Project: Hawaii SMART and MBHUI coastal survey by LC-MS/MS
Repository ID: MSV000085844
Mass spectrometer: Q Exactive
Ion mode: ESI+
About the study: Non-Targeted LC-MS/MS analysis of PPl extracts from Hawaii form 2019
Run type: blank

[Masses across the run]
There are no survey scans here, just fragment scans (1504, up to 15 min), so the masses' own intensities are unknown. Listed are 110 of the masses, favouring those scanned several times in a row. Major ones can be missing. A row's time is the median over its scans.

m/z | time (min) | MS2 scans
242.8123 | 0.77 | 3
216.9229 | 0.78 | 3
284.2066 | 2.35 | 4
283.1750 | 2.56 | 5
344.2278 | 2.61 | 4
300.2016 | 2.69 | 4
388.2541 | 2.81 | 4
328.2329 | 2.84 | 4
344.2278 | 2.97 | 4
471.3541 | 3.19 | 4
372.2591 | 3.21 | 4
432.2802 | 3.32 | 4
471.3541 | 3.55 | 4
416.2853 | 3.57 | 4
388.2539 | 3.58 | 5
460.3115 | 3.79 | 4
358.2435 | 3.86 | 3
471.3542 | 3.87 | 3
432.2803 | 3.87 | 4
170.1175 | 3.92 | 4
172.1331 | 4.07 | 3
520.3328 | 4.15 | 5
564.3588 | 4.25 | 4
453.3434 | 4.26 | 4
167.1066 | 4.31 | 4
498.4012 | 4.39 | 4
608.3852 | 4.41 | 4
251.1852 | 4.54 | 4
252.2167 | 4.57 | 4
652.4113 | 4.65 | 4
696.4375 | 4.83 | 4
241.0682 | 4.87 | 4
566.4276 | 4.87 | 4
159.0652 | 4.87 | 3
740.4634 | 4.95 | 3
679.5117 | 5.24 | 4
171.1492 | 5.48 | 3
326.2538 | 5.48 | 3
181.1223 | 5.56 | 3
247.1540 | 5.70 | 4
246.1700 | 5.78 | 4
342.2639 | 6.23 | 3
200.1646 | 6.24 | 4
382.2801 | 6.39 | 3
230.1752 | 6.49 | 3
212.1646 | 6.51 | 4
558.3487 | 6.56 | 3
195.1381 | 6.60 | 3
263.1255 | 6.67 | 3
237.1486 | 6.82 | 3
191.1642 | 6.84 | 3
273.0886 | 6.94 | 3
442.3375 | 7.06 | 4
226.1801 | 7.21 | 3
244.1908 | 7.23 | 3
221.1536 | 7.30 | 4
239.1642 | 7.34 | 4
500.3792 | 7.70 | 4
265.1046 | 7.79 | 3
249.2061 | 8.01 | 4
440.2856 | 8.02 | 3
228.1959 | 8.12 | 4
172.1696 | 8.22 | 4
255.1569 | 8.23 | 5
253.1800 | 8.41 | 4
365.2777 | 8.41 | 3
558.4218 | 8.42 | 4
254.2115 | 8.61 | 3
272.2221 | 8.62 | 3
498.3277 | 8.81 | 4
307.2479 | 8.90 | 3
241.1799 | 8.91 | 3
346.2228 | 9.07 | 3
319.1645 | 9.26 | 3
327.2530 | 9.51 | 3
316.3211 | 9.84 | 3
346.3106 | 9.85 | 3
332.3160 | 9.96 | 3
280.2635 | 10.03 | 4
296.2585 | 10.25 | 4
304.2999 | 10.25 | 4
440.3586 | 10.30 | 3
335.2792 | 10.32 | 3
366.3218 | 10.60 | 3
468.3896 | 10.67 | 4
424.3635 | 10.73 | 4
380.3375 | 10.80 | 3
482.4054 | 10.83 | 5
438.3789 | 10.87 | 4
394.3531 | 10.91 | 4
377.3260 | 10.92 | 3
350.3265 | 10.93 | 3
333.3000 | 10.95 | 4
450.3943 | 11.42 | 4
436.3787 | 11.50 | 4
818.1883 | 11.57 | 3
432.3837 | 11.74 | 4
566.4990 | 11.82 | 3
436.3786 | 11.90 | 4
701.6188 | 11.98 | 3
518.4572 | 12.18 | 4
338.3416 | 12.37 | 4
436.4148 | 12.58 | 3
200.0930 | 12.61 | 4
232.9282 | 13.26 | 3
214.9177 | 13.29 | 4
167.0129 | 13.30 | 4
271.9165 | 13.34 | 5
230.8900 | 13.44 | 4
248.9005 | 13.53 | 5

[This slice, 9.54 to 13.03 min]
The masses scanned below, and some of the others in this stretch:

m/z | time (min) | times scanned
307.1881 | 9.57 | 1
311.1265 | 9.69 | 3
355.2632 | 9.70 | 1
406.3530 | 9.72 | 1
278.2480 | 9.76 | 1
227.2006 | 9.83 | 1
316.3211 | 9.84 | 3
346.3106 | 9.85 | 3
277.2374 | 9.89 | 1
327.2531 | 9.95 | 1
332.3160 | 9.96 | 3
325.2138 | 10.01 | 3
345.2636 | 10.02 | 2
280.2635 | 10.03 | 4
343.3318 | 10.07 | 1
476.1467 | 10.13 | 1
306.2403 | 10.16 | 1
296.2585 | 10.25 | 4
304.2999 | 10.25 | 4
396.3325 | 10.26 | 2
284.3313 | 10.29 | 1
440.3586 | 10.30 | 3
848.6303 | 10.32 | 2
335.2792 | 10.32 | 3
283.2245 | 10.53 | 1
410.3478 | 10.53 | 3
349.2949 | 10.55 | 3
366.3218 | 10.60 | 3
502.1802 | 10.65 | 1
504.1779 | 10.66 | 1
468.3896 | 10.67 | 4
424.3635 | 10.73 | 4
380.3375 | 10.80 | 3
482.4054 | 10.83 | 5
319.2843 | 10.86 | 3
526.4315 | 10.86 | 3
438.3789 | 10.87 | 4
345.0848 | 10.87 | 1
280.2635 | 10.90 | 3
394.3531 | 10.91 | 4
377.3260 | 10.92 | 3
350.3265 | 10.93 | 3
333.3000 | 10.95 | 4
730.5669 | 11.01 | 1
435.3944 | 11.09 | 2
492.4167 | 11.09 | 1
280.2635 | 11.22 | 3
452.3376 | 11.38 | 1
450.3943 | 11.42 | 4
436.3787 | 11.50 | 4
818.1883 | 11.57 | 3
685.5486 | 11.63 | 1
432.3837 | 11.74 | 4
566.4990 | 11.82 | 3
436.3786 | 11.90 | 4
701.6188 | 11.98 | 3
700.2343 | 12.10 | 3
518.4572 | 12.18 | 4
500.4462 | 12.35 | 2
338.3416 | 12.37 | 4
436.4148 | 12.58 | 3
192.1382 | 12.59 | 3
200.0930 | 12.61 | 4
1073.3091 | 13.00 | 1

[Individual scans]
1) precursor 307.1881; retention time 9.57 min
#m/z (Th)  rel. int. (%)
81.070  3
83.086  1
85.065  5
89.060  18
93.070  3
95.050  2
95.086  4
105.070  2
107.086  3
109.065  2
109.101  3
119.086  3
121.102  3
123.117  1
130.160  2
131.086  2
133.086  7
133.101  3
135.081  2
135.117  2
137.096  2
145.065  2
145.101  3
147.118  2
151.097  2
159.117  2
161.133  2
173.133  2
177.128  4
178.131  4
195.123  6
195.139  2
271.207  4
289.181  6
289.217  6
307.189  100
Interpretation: The ion is C16H28NaO4+. This ion alone may not settle the call. (p = 0.96)

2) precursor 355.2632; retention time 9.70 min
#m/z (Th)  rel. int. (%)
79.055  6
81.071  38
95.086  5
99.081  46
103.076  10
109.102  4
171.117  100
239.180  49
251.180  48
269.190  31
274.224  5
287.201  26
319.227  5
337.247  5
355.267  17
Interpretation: The ion is C24H35O2+. (p = 1.00)

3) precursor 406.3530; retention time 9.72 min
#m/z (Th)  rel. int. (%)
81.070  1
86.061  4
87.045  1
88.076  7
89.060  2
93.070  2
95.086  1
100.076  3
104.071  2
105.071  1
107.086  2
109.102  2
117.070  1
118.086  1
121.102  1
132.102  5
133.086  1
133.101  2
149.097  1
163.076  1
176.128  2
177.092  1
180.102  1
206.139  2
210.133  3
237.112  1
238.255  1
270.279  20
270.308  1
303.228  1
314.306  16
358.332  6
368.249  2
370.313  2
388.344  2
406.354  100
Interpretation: Best ion formula, uncertain: C22H48NO5+. (p = 0.76).
Structure candidates for C22H48NO5 [M]+, most likely first: 0.12 CCCCCCCCCCCCCC[N+](CCO)(CC(O)CO)CC(O)CO (in silico); 0.88 not listed

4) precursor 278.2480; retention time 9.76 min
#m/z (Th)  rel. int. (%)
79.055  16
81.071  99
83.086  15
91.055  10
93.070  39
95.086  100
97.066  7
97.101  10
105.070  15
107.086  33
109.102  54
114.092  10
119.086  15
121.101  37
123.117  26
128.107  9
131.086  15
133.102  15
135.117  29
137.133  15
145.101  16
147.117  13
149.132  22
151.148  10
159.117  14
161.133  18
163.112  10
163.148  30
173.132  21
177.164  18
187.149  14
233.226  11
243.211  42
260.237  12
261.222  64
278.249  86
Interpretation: Likely the lipid FA 18:3 amide (C18H31NO, [M+H]+). (p = 0.78)

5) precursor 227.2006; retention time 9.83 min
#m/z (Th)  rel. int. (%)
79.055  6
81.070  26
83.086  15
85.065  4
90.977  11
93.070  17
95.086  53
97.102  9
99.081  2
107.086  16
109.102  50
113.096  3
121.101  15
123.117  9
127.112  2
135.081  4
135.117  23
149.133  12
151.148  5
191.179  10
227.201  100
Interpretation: The ion is C14H27O2+. (p = 1.00)

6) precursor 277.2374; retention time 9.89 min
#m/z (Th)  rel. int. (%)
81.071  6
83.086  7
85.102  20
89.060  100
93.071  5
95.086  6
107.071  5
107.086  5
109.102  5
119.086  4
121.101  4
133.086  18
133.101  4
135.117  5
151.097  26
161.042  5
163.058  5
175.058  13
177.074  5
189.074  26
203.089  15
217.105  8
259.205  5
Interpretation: Ion C15H33O4+, likely [M+H]+ of C15H32O4; structure open. (p = 0.99).
Structure candidates for C15H32O4 [M+H]+, most likely first: 0.17 2-[2-(2-nonoxyethoxy)ethoxy]ethanol, CCCCCCCCCOCCOCCOCCO; 0.83 not listed

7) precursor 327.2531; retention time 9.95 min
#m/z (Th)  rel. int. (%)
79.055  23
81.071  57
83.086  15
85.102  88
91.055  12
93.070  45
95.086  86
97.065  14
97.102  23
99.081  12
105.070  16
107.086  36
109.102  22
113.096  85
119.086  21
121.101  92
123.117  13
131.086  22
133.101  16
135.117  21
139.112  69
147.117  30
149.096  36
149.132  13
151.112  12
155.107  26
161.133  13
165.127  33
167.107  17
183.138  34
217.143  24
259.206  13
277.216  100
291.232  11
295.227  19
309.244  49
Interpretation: Ion C19H35O4+, likely [M+H]+ of C19H34O4; structure open. (p = 0.95)

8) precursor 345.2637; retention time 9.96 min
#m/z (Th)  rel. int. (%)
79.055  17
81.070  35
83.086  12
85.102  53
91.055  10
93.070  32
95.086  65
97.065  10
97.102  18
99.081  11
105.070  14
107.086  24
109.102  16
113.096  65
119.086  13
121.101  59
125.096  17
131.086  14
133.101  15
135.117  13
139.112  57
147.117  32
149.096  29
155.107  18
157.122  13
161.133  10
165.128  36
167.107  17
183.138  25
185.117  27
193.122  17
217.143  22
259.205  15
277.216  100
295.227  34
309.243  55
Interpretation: Tentatively the lipid FA 18:1;O3 methyl ester (C19H36O5, [M+H]+). (p = 0.54)

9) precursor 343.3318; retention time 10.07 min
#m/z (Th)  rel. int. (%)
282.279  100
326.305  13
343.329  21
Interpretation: Ion C20H43N2O2+, likely [M+H]+ of C20H42N2O2; structure open. (p = 0.98)

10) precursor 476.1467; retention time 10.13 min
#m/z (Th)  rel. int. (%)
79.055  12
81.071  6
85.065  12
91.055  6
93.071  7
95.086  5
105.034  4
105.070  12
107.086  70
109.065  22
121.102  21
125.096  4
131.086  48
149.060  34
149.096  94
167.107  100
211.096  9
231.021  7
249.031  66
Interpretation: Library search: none. No confident formula. By mass alone: 149.096 C10H13O+, 131.086 C10H11+, 121.102 C9H13+, 109.065 C7H9O+, 107.086 C8H11+.

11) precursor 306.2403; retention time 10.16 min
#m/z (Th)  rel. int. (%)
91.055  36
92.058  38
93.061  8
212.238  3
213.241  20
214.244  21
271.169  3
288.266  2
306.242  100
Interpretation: The ion is C17H33NNaO2+. This ion alone may not settle the call.

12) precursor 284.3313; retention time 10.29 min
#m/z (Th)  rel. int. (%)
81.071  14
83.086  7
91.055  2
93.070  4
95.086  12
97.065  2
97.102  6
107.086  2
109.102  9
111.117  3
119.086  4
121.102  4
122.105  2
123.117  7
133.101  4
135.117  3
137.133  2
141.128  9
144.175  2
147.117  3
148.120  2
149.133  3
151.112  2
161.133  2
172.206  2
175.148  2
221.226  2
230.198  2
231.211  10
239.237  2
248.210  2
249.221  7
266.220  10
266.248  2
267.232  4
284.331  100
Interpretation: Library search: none. No confident formula. By mass alone: 144.175 C9H22N+, 83.086 C6H11+, 81.071 C6H9+.

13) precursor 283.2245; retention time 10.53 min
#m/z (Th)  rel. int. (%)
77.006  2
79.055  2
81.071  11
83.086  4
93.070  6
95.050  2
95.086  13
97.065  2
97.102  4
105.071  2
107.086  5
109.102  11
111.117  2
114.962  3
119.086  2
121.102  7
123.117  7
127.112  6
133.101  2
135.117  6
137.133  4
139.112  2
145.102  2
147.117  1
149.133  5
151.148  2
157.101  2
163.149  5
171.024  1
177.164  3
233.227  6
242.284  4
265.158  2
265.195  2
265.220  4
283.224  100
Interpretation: Ion C15H32NaO3+, likely [M+Na]+ of C15H32O3; structure open. This ion alone may not settle the call. (p = 0.79)

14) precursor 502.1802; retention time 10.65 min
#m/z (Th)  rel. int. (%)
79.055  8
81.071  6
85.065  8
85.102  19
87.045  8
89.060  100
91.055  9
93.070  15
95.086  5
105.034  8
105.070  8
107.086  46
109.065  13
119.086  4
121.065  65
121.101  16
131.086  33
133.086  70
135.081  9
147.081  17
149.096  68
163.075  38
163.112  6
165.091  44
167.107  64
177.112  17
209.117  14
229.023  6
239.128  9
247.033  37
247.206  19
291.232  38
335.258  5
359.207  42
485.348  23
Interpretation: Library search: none. No confident formula. By mass alone: 149.096 C10H13O+, 133.086 C6H13O3+, 121.065 C8H9O+, 107.086 C8H11+, 89.060 C4H9O2+. Possible markers: 133.086 (polyethylene glycol unit), 89.060 (polyethylene glycol unit).

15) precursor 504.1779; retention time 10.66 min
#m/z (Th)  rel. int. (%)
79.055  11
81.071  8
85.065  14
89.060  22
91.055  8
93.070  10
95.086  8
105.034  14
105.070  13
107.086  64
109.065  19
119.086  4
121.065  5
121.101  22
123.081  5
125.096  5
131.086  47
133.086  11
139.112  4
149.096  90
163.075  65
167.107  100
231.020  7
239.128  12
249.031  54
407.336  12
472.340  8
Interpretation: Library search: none. No confident formula. By mass alone: 149.096 C10H13O+, 131.086 C10H11+, 121.101 C9H13+, 107.086 C8H11+, 89.060 C4H9O2+. Possible markers: 89.060 (polyethylene glycol unit).

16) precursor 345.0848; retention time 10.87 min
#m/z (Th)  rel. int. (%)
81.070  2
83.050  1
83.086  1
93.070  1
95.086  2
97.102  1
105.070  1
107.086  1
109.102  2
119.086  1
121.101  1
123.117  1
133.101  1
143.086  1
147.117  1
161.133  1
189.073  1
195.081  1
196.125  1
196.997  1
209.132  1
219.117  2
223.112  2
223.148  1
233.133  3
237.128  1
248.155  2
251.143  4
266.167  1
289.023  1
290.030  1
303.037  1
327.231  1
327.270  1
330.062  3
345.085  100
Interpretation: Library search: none. Formula candidates: C19H22BrO+, score 0.32. Neutral losses: C4H8 to 289.023. By mass alone: 121.101 C9H13+, 109.102 C8H13+, 95.086 C7H11+, 93.070 C7H9+, 81.070 C6H9+.

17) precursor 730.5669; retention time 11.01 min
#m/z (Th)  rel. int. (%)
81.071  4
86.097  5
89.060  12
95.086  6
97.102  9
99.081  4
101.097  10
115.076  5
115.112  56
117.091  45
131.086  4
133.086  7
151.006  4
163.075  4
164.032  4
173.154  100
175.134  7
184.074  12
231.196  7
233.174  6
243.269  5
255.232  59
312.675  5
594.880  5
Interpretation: Ion C37H80NO12+, likely [M+NH4]+ of C37H76O12; structure open. (p = 0.87). Likely class: Organooxygen compounds.
Structure candidates for C37H76O12 [M+NH4]+, most likely first: 0.38 CCCCOCC(C)OCC(C)OCC(C)OCC(C)OCC(C)OCC(C)OCC(C)OCC(C)OCC(C)OCC(C)OCC(C)O; 0.13 CCCCOC(C)COC(C)COC(C)COC(C)COC(C)COC(C)COC(C)COC(C)COC(C)COC(C)COC(C)CO; 0.03 CCCCOCCCOCCCOCCCOCCCOCCCOCCCOCCCOCCCOCCCOCCCOCCCO; 0.46 not listed

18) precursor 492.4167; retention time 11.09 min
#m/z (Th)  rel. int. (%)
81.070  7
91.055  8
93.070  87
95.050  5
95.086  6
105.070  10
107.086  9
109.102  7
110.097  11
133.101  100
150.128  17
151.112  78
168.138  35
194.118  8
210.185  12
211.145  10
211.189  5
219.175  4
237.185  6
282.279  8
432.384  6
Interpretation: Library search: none. No confident formula. By mass alone: 151.112 C10H15O+, 150.128 C10H16N+, 133.101 C10H13+, 110.097 C7H12N+, 93.070 C7H9+.

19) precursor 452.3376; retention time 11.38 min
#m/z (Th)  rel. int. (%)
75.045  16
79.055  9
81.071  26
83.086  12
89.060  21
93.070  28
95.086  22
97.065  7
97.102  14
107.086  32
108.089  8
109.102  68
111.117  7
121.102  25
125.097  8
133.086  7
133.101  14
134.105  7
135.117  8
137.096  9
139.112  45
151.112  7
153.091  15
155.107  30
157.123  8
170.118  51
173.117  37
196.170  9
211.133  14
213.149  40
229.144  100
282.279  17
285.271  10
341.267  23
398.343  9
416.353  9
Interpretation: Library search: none. Formula candidates: C26H46NO5+, score 0.87. By mass alone: 173.117 C9H17O3+, 155.107 C9H15O2+, 139.112 C9H15O+, 109.102 C8H13+, 107.086 C8H11+.

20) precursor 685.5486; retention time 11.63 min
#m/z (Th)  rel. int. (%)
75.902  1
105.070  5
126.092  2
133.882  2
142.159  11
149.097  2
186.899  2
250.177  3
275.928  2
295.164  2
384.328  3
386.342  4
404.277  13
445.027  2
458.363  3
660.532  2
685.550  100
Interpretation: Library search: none. No confident formula. By mass alone: 142.159 C9H20N+, 126.092 C7H12NO+, 105.070 C8H9+.

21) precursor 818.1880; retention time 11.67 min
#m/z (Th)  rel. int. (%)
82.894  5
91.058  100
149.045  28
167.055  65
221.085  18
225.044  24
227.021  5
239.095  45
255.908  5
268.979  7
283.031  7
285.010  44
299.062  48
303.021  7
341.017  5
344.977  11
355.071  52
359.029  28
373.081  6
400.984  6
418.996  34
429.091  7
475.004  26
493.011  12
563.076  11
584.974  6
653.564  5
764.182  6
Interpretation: Reads as siloxane background ion. (p = 0.95)

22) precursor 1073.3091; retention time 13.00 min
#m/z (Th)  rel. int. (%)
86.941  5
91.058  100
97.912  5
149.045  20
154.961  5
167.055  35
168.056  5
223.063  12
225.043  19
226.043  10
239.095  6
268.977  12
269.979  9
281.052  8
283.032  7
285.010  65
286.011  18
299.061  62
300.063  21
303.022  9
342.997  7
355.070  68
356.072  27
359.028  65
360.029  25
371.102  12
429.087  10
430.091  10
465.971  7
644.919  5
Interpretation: Reads as siloxane background ion. (p = 0.95)

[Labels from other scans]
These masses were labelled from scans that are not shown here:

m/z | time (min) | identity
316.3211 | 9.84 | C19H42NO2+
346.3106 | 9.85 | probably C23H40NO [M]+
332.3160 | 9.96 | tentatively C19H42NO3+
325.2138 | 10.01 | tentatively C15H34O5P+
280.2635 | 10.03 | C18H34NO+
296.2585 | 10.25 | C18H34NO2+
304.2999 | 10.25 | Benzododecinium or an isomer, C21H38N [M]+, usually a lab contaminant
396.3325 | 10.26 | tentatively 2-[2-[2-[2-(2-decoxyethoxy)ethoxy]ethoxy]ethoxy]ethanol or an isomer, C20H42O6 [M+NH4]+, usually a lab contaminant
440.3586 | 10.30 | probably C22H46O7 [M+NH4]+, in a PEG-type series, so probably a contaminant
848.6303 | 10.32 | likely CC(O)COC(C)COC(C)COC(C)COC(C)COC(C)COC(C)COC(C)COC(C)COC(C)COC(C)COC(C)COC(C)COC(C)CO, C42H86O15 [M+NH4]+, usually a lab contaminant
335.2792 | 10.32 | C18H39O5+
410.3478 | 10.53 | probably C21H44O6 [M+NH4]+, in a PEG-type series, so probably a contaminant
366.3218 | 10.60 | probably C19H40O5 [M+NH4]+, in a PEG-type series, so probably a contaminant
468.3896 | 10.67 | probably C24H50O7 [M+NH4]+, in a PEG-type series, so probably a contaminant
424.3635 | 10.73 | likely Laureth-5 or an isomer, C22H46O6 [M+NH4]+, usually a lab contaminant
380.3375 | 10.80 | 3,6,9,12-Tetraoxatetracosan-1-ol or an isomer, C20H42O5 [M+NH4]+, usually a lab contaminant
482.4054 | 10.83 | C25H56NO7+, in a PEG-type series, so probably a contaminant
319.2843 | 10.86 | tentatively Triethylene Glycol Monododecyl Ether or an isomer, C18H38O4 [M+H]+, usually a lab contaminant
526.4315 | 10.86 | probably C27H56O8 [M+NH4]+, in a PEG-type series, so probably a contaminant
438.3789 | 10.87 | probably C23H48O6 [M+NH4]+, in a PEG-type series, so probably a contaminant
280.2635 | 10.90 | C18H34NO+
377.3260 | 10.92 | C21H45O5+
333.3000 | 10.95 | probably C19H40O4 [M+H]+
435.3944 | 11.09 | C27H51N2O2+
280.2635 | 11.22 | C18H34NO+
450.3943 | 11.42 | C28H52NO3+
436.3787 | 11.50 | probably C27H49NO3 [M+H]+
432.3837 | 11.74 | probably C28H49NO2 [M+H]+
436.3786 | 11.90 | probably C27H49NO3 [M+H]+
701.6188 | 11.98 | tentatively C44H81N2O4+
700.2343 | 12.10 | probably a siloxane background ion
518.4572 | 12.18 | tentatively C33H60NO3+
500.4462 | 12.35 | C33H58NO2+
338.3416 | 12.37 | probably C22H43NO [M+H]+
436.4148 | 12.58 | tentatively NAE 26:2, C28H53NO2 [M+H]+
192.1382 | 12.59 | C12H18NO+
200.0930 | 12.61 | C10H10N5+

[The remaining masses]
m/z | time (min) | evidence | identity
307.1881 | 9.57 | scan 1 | probably C16H28NaO4+
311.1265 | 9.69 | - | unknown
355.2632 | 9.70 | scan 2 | C24H35O2+
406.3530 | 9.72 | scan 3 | tentatively C22H48NO5+
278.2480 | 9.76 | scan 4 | likely FA 18:3 amide, C18H31NO [M+H]+
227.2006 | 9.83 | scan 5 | C14H27O2+
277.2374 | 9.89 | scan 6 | probably C15H32O4 [M+H]+
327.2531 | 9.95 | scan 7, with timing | probably [M+H-H2O]+ of the molecule that gives 345.2636 (tentatively FA 18:1;O3 methyl ester)
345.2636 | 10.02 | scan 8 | tentatively FA 18:1;O3 methyl ester, C19H36O5 [M+H]+
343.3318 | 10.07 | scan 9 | probably C20H42N2O2 [M+H]+
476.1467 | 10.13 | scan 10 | unknown
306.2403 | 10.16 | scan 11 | probably C17H33NNaO2+
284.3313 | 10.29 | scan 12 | unknown
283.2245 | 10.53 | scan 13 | probably C15H32O3 [M+Na]+
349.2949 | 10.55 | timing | probably [M+H]+ of the molecule that gives 366.3218 (C19H40O5), in a PEG-type series, so probably a contaminant
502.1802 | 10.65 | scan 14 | unknown
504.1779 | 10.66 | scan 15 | unknown
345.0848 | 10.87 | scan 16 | unknown
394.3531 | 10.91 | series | probably an ethoxylated polymer, in a series 44.026 Da apart in neutral mass
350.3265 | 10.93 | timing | probably [M+NH4]+ of the molecule that gives 333.3000 (C19H40O4)
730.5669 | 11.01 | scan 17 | probably C37H76O12 [M+NH4]+
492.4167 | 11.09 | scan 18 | unknown
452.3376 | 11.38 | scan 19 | unknown
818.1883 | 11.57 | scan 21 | probably a siloxane background ion
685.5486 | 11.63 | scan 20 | unknown
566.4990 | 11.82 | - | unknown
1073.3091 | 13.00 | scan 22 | probably a siloxane background ion

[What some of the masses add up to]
- At 10.02 min, 2 masses probably come from one molecule, tentatively FA 18:1;O3 methyl ester (C19H36O5): 345.2636 [M+H]+ and 327.2531 [M+H-H2O]+.
- At 10.60 min, 2 masses probably come from one molecule, C19H40O5, in a PEG-type series, so probably a contaminant: 366.3218 [M+NH4]+ and 349.2949 [M+H]+.
- At 10.95 min, 2 masses probably come from one molecule, C19H40O4: 333.3000 [M+H]+ and 350.3265 [M+NH4]+.